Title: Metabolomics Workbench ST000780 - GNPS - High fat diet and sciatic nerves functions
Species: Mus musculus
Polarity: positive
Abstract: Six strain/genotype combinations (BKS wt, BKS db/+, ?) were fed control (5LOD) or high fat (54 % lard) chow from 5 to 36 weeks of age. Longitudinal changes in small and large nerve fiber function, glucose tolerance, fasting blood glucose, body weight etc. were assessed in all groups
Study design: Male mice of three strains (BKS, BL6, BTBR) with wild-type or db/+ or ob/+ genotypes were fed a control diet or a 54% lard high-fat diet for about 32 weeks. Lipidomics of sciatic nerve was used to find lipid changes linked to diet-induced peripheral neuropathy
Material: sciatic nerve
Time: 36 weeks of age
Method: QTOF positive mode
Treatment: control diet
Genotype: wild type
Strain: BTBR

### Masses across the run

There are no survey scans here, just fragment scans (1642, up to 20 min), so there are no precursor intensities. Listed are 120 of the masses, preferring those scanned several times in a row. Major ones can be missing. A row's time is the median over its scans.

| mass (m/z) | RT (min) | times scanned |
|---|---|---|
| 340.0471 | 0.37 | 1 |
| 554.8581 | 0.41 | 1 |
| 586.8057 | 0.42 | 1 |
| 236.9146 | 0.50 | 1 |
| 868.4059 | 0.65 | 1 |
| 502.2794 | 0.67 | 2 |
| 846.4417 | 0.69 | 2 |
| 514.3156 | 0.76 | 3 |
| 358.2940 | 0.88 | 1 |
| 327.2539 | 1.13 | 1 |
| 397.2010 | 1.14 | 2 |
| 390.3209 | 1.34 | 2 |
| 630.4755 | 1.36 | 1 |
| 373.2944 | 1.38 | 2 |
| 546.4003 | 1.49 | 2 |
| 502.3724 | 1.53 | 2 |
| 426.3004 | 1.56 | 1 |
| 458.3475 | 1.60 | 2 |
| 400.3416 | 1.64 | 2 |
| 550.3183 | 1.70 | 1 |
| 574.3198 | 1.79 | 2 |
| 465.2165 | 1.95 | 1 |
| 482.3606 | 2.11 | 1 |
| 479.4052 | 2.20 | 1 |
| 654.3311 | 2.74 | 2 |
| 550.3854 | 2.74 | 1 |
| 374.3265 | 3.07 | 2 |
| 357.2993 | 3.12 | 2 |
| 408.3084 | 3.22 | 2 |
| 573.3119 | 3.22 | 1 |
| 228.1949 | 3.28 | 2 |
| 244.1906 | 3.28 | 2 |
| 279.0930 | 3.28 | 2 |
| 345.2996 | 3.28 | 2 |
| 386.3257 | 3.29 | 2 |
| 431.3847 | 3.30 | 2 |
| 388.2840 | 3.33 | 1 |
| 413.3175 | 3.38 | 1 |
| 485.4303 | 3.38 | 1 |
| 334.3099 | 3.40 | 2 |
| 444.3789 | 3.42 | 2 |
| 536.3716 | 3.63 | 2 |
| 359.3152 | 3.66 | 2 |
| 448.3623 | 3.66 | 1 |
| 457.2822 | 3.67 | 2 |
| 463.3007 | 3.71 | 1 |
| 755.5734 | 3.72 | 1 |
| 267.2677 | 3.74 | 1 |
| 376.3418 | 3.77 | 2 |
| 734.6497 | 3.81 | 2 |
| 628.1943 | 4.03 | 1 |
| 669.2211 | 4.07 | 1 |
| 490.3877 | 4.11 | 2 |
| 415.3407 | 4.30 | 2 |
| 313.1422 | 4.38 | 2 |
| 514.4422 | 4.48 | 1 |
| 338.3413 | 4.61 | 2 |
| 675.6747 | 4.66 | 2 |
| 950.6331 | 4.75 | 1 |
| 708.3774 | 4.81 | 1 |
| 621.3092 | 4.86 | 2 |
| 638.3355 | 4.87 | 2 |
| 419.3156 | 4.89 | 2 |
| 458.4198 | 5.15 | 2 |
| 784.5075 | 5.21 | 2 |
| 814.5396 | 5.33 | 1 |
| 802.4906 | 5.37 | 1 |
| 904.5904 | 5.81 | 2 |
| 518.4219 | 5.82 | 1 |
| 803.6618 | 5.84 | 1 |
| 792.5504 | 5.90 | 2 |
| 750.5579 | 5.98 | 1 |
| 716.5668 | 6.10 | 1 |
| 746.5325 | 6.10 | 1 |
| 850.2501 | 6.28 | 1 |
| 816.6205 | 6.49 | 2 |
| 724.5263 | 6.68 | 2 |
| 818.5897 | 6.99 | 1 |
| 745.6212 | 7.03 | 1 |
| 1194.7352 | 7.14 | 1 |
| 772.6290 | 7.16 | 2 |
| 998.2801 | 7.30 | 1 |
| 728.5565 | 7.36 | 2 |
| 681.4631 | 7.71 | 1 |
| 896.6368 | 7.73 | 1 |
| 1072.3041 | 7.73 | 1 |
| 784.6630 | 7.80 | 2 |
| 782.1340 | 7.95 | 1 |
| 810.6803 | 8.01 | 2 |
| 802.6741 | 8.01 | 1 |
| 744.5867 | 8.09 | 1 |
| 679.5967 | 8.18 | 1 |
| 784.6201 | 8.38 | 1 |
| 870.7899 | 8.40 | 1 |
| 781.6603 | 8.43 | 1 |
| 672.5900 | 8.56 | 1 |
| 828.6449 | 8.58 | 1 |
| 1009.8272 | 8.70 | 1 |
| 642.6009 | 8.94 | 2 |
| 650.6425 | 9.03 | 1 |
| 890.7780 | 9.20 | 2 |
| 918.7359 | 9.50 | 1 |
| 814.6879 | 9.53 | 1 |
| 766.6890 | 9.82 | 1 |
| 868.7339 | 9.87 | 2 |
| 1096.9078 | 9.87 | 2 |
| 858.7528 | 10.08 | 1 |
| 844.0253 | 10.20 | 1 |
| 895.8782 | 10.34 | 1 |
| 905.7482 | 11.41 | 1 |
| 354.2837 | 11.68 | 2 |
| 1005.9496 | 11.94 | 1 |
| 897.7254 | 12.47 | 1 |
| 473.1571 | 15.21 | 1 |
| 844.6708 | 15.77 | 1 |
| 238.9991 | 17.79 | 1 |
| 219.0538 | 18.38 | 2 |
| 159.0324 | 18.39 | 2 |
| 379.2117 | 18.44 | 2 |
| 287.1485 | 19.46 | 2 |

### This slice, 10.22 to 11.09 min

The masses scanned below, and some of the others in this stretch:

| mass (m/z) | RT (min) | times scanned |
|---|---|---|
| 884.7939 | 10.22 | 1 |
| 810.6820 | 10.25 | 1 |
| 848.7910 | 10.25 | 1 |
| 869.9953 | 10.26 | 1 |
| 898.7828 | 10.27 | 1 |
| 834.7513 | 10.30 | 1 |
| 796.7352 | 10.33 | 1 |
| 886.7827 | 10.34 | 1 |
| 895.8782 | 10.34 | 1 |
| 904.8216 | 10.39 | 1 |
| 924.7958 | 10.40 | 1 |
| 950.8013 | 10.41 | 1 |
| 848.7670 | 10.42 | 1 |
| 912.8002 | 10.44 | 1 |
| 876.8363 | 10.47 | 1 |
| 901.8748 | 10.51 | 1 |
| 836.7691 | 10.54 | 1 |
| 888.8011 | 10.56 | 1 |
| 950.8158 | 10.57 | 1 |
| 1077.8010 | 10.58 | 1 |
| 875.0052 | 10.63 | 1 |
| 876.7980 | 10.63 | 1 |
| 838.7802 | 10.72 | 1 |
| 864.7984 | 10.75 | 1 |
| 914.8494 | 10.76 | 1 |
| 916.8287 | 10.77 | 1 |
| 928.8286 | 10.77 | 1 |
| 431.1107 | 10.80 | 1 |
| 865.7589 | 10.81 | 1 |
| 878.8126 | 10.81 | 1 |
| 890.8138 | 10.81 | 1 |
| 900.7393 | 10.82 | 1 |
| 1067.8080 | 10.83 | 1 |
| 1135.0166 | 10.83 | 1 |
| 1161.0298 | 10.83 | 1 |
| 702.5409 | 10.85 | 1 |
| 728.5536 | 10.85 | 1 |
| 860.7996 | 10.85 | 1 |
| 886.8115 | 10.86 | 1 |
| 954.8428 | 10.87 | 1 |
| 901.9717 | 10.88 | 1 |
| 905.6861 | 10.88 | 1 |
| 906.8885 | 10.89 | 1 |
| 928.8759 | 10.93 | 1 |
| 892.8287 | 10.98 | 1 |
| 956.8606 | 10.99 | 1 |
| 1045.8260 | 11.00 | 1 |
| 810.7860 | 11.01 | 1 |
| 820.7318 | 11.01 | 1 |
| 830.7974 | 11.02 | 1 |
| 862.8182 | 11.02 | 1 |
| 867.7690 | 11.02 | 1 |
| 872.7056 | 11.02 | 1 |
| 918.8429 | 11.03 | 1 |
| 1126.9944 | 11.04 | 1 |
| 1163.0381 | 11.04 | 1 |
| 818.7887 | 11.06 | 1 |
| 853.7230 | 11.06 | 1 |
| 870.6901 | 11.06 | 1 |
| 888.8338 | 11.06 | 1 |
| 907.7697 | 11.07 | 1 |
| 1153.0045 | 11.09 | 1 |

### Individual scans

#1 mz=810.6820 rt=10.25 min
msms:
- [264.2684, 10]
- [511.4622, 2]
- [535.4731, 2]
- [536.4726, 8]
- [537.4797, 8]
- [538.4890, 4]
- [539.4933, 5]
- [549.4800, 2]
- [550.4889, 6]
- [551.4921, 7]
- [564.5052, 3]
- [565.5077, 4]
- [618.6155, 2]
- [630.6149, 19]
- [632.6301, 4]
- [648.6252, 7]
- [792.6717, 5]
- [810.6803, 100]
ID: HexCer 18:1;O2/24:1, C48H91NO8, [M+H]+; hexosylceramide by its class-specific fragments. Double-bond positions are not determined.
Annotated peaks:
  264.2684 = C18H34N+
  535.4731 = C34H63O4+
  536.4726 = C33H62NO4+
  550.4889 = C34H64NO4+
  618.6155 = C45H78+•
  630.6149 = C46H78+•
  632.6301 = C46H80+•
  648.6252 = C46H80O+•
  792.6717 = C48H90NO7+
  810.6803 = precursor

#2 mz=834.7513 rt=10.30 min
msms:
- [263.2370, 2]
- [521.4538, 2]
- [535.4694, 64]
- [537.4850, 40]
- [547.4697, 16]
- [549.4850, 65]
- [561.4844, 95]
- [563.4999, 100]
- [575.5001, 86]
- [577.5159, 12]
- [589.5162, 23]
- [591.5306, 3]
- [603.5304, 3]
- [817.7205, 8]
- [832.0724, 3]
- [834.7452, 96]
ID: triacylglycerol; TG 49:2; C52H96O6; [M+NH4]+.

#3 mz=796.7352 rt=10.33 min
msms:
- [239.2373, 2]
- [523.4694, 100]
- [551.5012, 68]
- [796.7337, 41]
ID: [M+NH4]+ of TG 46:0, C49H94O6 (rule-based lipid annotation).
Annotated peaks:
  551.5012 = C35H67O4+
  796.7337 = precursor

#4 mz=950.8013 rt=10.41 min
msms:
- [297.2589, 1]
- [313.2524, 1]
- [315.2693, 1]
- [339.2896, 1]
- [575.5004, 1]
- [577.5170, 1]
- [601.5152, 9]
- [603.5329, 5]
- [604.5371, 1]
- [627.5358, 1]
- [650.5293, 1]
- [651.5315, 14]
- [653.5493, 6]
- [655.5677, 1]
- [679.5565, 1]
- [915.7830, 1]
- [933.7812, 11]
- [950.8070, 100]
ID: Best ion formula, uncertain: C61H106NO6+. The selected precursor is its M+2 isotope peak.

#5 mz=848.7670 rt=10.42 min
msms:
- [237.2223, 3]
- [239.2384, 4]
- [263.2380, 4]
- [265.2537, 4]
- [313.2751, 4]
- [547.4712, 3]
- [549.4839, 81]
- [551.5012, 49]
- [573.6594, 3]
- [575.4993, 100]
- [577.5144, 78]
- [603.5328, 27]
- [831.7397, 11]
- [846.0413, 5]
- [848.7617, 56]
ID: Level 3: TG 50:2 | C53H98O6 | [M+NH4]+. Only the total of carbons and double bonds is known.
Annotated peaks:
  551.5012 = C35H67O4+
  603.5328 = C39H71O4+

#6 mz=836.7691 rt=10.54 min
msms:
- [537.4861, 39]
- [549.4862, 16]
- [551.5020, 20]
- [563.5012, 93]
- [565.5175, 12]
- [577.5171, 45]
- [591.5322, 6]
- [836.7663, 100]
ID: triacylglycerol; TG 49:1; C52H98O6; [M+NH4]+.
Annotated peaks:
  537.4861 = C34H65O4+
  549.4862 = C35H65O4+
  551.5020 = C35H67O4+
  563.5012 = C36H67O4+
  565.5175 = C36H69O4+
  577.5171 = C37H69O4+
  591.5322 = C38H71O4+
  836.7663 = precursor

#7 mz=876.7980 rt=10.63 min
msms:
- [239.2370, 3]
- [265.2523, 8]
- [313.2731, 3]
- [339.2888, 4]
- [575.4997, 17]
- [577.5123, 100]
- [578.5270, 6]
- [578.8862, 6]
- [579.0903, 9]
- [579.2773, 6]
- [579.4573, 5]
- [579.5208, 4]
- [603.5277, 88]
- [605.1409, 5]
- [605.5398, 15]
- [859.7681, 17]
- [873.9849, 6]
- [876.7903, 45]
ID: The ion is C55H106NO6+. Confidence 0.99. Class: Glycerolipids.
Annotated peaks:
  265.2523 = C18H33O+
  339.2888 = C21H39O3+
  577.5123 = C36H67NO4+•
  603.5277 = C38H69NO4+•
  605.5398 = C38H71NO4+•

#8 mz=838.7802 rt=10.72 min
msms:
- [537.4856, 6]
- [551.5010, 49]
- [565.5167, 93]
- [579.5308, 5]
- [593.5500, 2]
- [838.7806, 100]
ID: [M+NH4]+ of TG 49:0, C52H100O6 (rule-based lipid annotation).
Annotated peaks:
  537.4856 = C34H65O4+
  565.5167 = C36H69O4+
  838.7806 = precursor

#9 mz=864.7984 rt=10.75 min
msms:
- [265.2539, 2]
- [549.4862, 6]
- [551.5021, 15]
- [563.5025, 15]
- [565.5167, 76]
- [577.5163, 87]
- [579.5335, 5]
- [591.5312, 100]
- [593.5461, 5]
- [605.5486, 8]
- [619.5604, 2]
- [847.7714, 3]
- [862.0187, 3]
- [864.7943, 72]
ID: [M+NH4]+ of TG 51:1, C54H102O6 (rule-based lipid annotation). Only the total of carbons and double bonds is known.
Annotated peaks:
  549.4862 = C35H65O4+
  551.5021 = C35H67O4+
  563.5025 = C36H67O4+
  565.5167 = C36H69O4+
  579.5335 = C37H71O4+
  605.5486 = C39H73O4+
  864.7943 = precursor

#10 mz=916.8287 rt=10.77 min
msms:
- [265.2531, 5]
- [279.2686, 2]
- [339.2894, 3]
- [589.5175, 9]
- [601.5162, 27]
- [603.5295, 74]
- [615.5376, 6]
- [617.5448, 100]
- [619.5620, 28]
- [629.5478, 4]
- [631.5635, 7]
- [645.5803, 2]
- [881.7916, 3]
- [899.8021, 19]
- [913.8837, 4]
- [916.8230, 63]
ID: Lipid: TG 55:3 (C58H106O6, [M+NH4]+). Only the total of carbons and double bonds is known.
Annotated peaks:
  265.2531 = C18H33O+
  589.5175 = C38H69O4+
  615.5376 = C40H71O4+
  629.5478 = C41H73O4+
  631.5635 = C41H75O4+

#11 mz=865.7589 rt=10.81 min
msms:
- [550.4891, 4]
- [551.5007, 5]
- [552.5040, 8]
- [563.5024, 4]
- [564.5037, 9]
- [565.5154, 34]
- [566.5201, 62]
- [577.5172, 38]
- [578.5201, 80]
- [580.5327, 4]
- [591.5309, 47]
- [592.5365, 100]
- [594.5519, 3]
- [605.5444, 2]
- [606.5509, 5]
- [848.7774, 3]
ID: The ion is C55H102NaO5+. Another ion of the same compound would help confirm this.

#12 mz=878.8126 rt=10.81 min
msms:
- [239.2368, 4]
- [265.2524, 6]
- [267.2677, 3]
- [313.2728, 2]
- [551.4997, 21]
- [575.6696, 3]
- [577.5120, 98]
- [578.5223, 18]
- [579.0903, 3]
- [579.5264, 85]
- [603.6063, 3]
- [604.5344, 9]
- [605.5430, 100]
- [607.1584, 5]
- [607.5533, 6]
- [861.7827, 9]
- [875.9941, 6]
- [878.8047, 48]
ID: The ion is C55H108NO6+. Confidence 0.98. Class: Glycerolipids. A better scan would help confirm this.
Annotated peaks:
  265.2524 = C18H33O+
  577.5120 = C36H67NO4+•
  605.5430 = C38H71NO4+•

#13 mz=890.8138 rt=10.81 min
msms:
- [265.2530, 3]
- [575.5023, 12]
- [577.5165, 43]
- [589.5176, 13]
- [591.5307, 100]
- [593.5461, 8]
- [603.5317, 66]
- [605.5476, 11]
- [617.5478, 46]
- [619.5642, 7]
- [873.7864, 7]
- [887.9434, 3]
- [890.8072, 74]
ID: Lipid: TG 53:2 (C56H104O6, [M+NH4]+). Only the total of carbons and double bonds is known.
Annotated peaks:
  575.5023 = C37H67O4+
  589.5176 = C38H69O4+
  617.5478 = C40H73O4+
  619.5642 = C40H75O4+

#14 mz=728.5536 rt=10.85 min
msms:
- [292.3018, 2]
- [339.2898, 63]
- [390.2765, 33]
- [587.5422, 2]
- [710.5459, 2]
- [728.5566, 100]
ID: C41H79NO7P+; most likely C41H78NO7P as [M+H]+. No structure assigned. Confidence 1.00. Class: Glycerophospholipids.
Annotated peaks:
  339.2898 = C21H39O3+
  390.2765 = C20H41NO4P+
  728.5566 = precursor

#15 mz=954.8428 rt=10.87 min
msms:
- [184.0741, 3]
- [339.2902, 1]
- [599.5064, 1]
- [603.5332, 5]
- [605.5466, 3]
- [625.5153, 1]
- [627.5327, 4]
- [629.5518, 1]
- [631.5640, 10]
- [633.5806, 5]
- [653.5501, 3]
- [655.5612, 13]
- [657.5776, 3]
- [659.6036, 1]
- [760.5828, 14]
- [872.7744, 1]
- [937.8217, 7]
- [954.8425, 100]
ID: Best ion formula, uncertain: C59H113NNaO6+. Another ion of the same compound would help confirm this. Confidence 0.89.
Annotated peaks:
  599.5064 = C37H68NaO4+
  605.5466 = C37H74NaO4+
  625.5153 = C39H70NaO4+
  627.5327 = C39H72NaO4+
  653.5501 = C41H74NaO4+
  655.5612 = C41H76NaO4+
  657.5776 = C41H78NaO4+
  659.6036 = C43H79O4+
  937.8217 = C59H110NaO6+
  954.8425 = precursor

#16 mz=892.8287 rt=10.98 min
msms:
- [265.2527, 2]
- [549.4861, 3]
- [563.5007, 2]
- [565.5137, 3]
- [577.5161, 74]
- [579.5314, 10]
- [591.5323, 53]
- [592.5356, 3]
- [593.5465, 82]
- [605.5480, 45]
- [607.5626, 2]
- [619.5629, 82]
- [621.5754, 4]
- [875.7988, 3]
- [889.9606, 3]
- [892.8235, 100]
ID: Lipid: TG 53:1 (C56H106O6, [M+NH4]+).
Annotated peaks:
  591.5323 = C38H71O4+
  605.5480 = C39H73O4+

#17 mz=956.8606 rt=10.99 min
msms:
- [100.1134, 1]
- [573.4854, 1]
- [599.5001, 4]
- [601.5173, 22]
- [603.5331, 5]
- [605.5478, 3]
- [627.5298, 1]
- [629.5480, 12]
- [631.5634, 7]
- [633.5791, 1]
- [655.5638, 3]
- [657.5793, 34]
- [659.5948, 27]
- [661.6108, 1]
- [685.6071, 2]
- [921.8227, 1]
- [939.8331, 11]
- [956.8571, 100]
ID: Level 4: C61H114NO6+.
Annotated peaks:
  573.4854 = C37H65O4+
  601.5173 = C39H69O4+
  603.5331 = C39H71O4+
  605.5478 = C39H73O4+
  629.5480 = C41H73O4+
  631.5634 = C41H75O4+
  633.5791 = C41H77O4+
  655.5638 = C43H75O4+
  657.5793 = C43H77O4+
  659.5948 = C43H79O4+
  661.6108 = C43H81O4+
  956.8571 = precursor

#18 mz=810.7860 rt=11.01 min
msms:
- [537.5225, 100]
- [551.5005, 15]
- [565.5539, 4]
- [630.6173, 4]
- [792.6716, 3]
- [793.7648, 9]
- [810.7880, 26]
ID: Best ion formula, uncertain: C51H104NO5+.
Annotated peaks:
  537.5225 = C35H69O3+
  565.5539 = C37H73O3+
  793.7648 = C51H101O5+
  810.7880 = precursor

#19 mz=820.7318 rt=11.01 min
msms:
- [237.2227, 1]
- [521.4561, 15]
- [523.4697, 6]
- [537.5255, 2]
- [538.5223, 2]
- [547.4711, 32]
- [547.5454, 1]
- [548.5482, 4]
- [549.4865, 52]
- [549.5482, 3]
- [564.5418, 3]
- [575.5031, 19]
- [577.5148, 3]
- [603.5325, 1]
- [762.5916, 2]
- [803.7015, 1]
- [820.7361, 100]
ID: Level 3: TG 48:2 | C51H94O6 | [M+NH4]+.
Annotated peaks:
  521.4561 = C33H61O4+
  547.4711 = C35H63O4+
  549.4865 = C35H65O4+
  575.5031 = C37H67O4+
  820.7361 = precursor

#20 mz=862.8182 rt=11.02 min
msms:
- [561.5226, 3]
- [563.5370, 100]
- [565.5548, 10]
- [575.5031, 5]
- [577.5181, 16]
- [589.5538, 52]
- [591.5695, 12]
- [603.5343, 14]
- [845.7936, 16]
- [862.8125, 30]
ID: Lipid TG O-52:2 (C55H104O5, [M+NH4]+), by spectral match. Sum composition; the individual chains are not resolved. (ether triacylglycerol).
Annotated peaks:
  561.5226 = C37H69O3+
  565.5548 = C37H73O3+
  577.5181 = C37H69O4+
  589.5538 = C39H73O3+
  591.5695 = C39H75O3+

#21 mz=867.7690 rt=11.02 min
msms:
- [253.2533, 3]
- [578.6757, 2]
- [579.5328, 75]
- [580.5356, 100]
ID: Elutes with scan 20, and together they fit one molecule, C55H104O5, as [M+NH4]+ there and [M+Na]+ here. Without that clue: Best ion formula, uncertain: C53H103O8+. A better scan would help confirm this.

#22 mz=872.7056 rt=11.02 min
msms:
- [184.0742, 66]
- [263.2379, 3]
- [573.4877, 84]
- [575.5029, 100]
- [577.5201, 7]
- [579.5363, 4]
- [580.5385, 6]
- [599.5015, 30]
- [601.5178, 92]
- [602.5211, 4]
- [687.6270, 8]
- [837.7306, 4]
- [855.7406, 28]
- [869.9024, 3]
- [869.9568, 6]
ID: Level 3: PC 42:1 | C50H98NO8P | [M+H]+. Only the total of carbons and double bonds is known.
Annotated peaks:
  184.0742 = C5H15NO4P+
  575.5029 = C37H67O4+
  577.5201 = C37H69O4+
  687.6270 = C45H83O4+

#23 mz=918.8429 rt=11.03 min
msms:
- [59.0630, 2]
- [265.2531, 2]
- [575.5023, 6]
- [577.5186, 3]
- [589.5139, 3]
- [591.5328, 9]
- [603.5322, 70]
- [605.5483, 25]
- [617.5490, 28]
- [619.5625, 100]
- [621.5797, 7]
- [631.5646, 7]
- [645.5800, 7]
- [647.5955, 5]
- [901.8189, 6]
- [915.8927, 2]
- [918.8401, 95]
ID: Lipid: TG 55:2 (C58H108O6, [M+NH4]+). Sum composition; the individual chains are not resolved.
Annotated peaks:
  575.5023 = C37H67O4+
  591.5328 = C38H71O4+
  603.5322 = C39H71O4+
  605.5483 = C39H73O4+
  617.5490 = C40H73O4+
  621.5797 = C40H77O4+
  631.5646 = C41H75O4+
  645.5800 = C42H77O4+
  647.5955 = C42H79O4+
  901.8189 = C58H109O6+

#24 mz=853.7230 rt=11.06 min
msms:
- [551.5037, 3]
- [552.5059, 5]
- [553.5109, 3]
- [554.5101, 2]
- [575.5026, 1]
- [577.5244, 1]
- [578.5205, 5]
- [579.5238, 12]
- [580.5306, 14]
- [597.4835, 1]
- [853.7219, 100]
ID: The ion is C53H98NaO6+. Another ion of the same compound would help confirm this.

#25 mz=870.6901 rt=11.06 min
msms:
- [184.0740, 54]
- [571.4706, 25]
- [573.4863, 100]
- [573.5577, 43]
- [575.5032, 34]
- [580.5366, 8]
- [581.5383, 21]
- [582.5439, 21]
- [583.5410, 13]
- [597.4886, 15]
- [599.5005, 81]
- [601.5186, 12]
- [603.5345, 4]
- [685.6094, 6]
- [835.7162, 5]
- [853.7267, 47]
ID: Fragments are those of a phosphatidylcholine. Mass fits PC 42:2, C50H96NO8P, as [M+H]+.
Annotated peaks:
  184.0740 = C5H15NO4P+
  573.4863 = C37H65O4+
  575.5032 = C37H67O4+
  582.5439 = C36H72NO4+
  597.4886 = C32H70O7P+
  601.5186 = C39H69O4+
  603.5345 = C39H71O4+

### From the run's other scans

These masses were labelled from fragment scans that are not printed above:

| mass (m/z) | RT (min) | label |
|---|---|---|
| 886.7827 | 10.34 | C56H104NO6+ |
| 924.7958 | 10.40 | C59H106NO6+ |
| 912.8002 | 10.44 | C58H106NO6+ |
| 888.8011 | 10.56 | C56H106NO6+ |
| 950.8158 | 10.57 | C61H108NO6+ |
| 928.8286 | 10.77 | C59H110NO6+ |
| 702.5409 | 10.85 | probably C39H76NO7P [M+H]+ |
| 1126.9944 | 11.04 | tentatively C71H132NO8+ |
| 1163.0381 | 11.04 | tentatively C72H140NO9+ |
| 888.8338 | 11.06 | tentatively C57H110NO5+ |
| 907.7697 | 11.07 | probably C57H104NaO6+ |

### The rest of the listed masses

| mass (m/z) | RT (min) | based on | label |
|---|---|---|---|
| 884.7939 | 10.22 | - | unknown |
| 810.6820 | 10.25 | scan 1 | HexCer 18:1;O2/24:1, C48H91NO8 [M+H]+ |
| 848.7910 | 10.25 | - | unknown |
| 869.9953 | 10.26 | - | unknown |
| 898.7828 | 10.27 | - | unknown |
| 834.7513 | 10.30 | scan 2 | TG 49:2, C52H96O6 [M+NH4]+ |
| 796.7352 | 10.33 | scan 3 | TG 46:0, C49H94O6 [M+NH4]+ |
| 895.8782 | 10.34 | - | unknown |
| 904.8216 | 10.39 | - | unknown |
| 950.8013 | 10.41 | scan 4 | perhaps an isotope peak of C61H106NO6+ |
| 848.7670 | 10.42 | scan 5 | TG 50:2, C53H98O6 [M+NH4]+ |
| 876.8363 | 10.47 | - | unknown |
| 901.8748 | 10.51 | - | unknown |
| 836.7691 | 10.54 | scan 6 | TG 49:1, C52H98O6 [M+NH4]+ |
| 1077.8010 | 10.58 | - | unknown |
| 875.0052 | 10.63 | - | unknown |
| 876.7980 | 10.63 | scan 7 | C55H106NO6+ |
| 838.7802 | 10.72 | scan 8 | TG 49:0, C52H100O6 [M+NH4]+ |
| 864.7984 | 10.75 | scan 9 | TG 51:1, C54H102O6 [M+NH4]+ |
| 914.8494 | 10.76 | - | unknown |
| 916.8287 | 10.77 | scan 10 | TG 55:3, C58H106O6 [M+NH4]+ |
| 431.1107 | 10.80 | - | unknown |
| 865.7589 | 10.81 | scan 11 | probably C55H102NaO5+ |
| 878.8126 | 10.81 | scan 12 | probably C55H108NO6+ |
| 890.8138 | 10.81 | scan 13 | TG 53:2, C56H104O6 [M+NH4]+ |
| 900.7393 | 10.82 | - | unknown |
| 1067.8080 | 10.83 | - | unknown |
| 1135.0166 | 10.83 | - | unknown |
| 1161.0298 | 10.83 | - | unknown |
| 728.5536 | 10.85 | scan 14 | probably C41H78NO7P [M+H]+ |
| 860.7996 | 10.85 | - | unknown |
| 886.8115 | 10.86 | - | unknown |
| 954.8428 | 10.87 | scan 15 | tentatively C59H113NNaO6+ |
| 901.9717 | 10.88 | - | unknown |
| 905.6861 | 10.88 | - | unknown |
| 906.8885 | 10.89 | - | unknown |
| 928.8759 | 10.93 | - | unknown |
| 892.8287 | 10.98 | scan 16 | TG 53:1, C56H106O6 [M+NH4]+ |
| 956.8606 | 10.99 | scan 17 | C61H114NO6+ |
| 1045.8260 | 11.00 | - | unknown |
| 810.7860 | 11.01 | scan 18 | tentatively C51H104NO5+ |
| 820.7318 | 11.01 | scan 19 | TG 48:2, C51H94O6 [M+NH4]+ |
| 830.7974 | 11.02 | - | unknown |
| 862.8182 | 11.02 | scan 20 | putatively TG O-52:2, C55H104O5 [M+NH4]+ |
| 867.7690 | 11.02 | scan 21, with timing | tentatively C53H103O8+, though it may just be [M+Na]+ of the molecule that gives 862.8182 (putatively TG O-52:2) |
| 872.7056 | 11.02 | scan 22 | PC 42:1, C50H98NO8P [M+H]+ |
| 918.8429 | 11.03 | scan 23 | TG 55:2, C58H108O6 [M+NH4]+ |
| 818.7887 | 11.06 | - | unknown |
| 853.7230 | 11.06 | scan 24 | probably C53H98NaO6+ |
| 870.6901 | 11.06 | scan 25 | PC 42:2, C50H96NO8P [M+H]+ |
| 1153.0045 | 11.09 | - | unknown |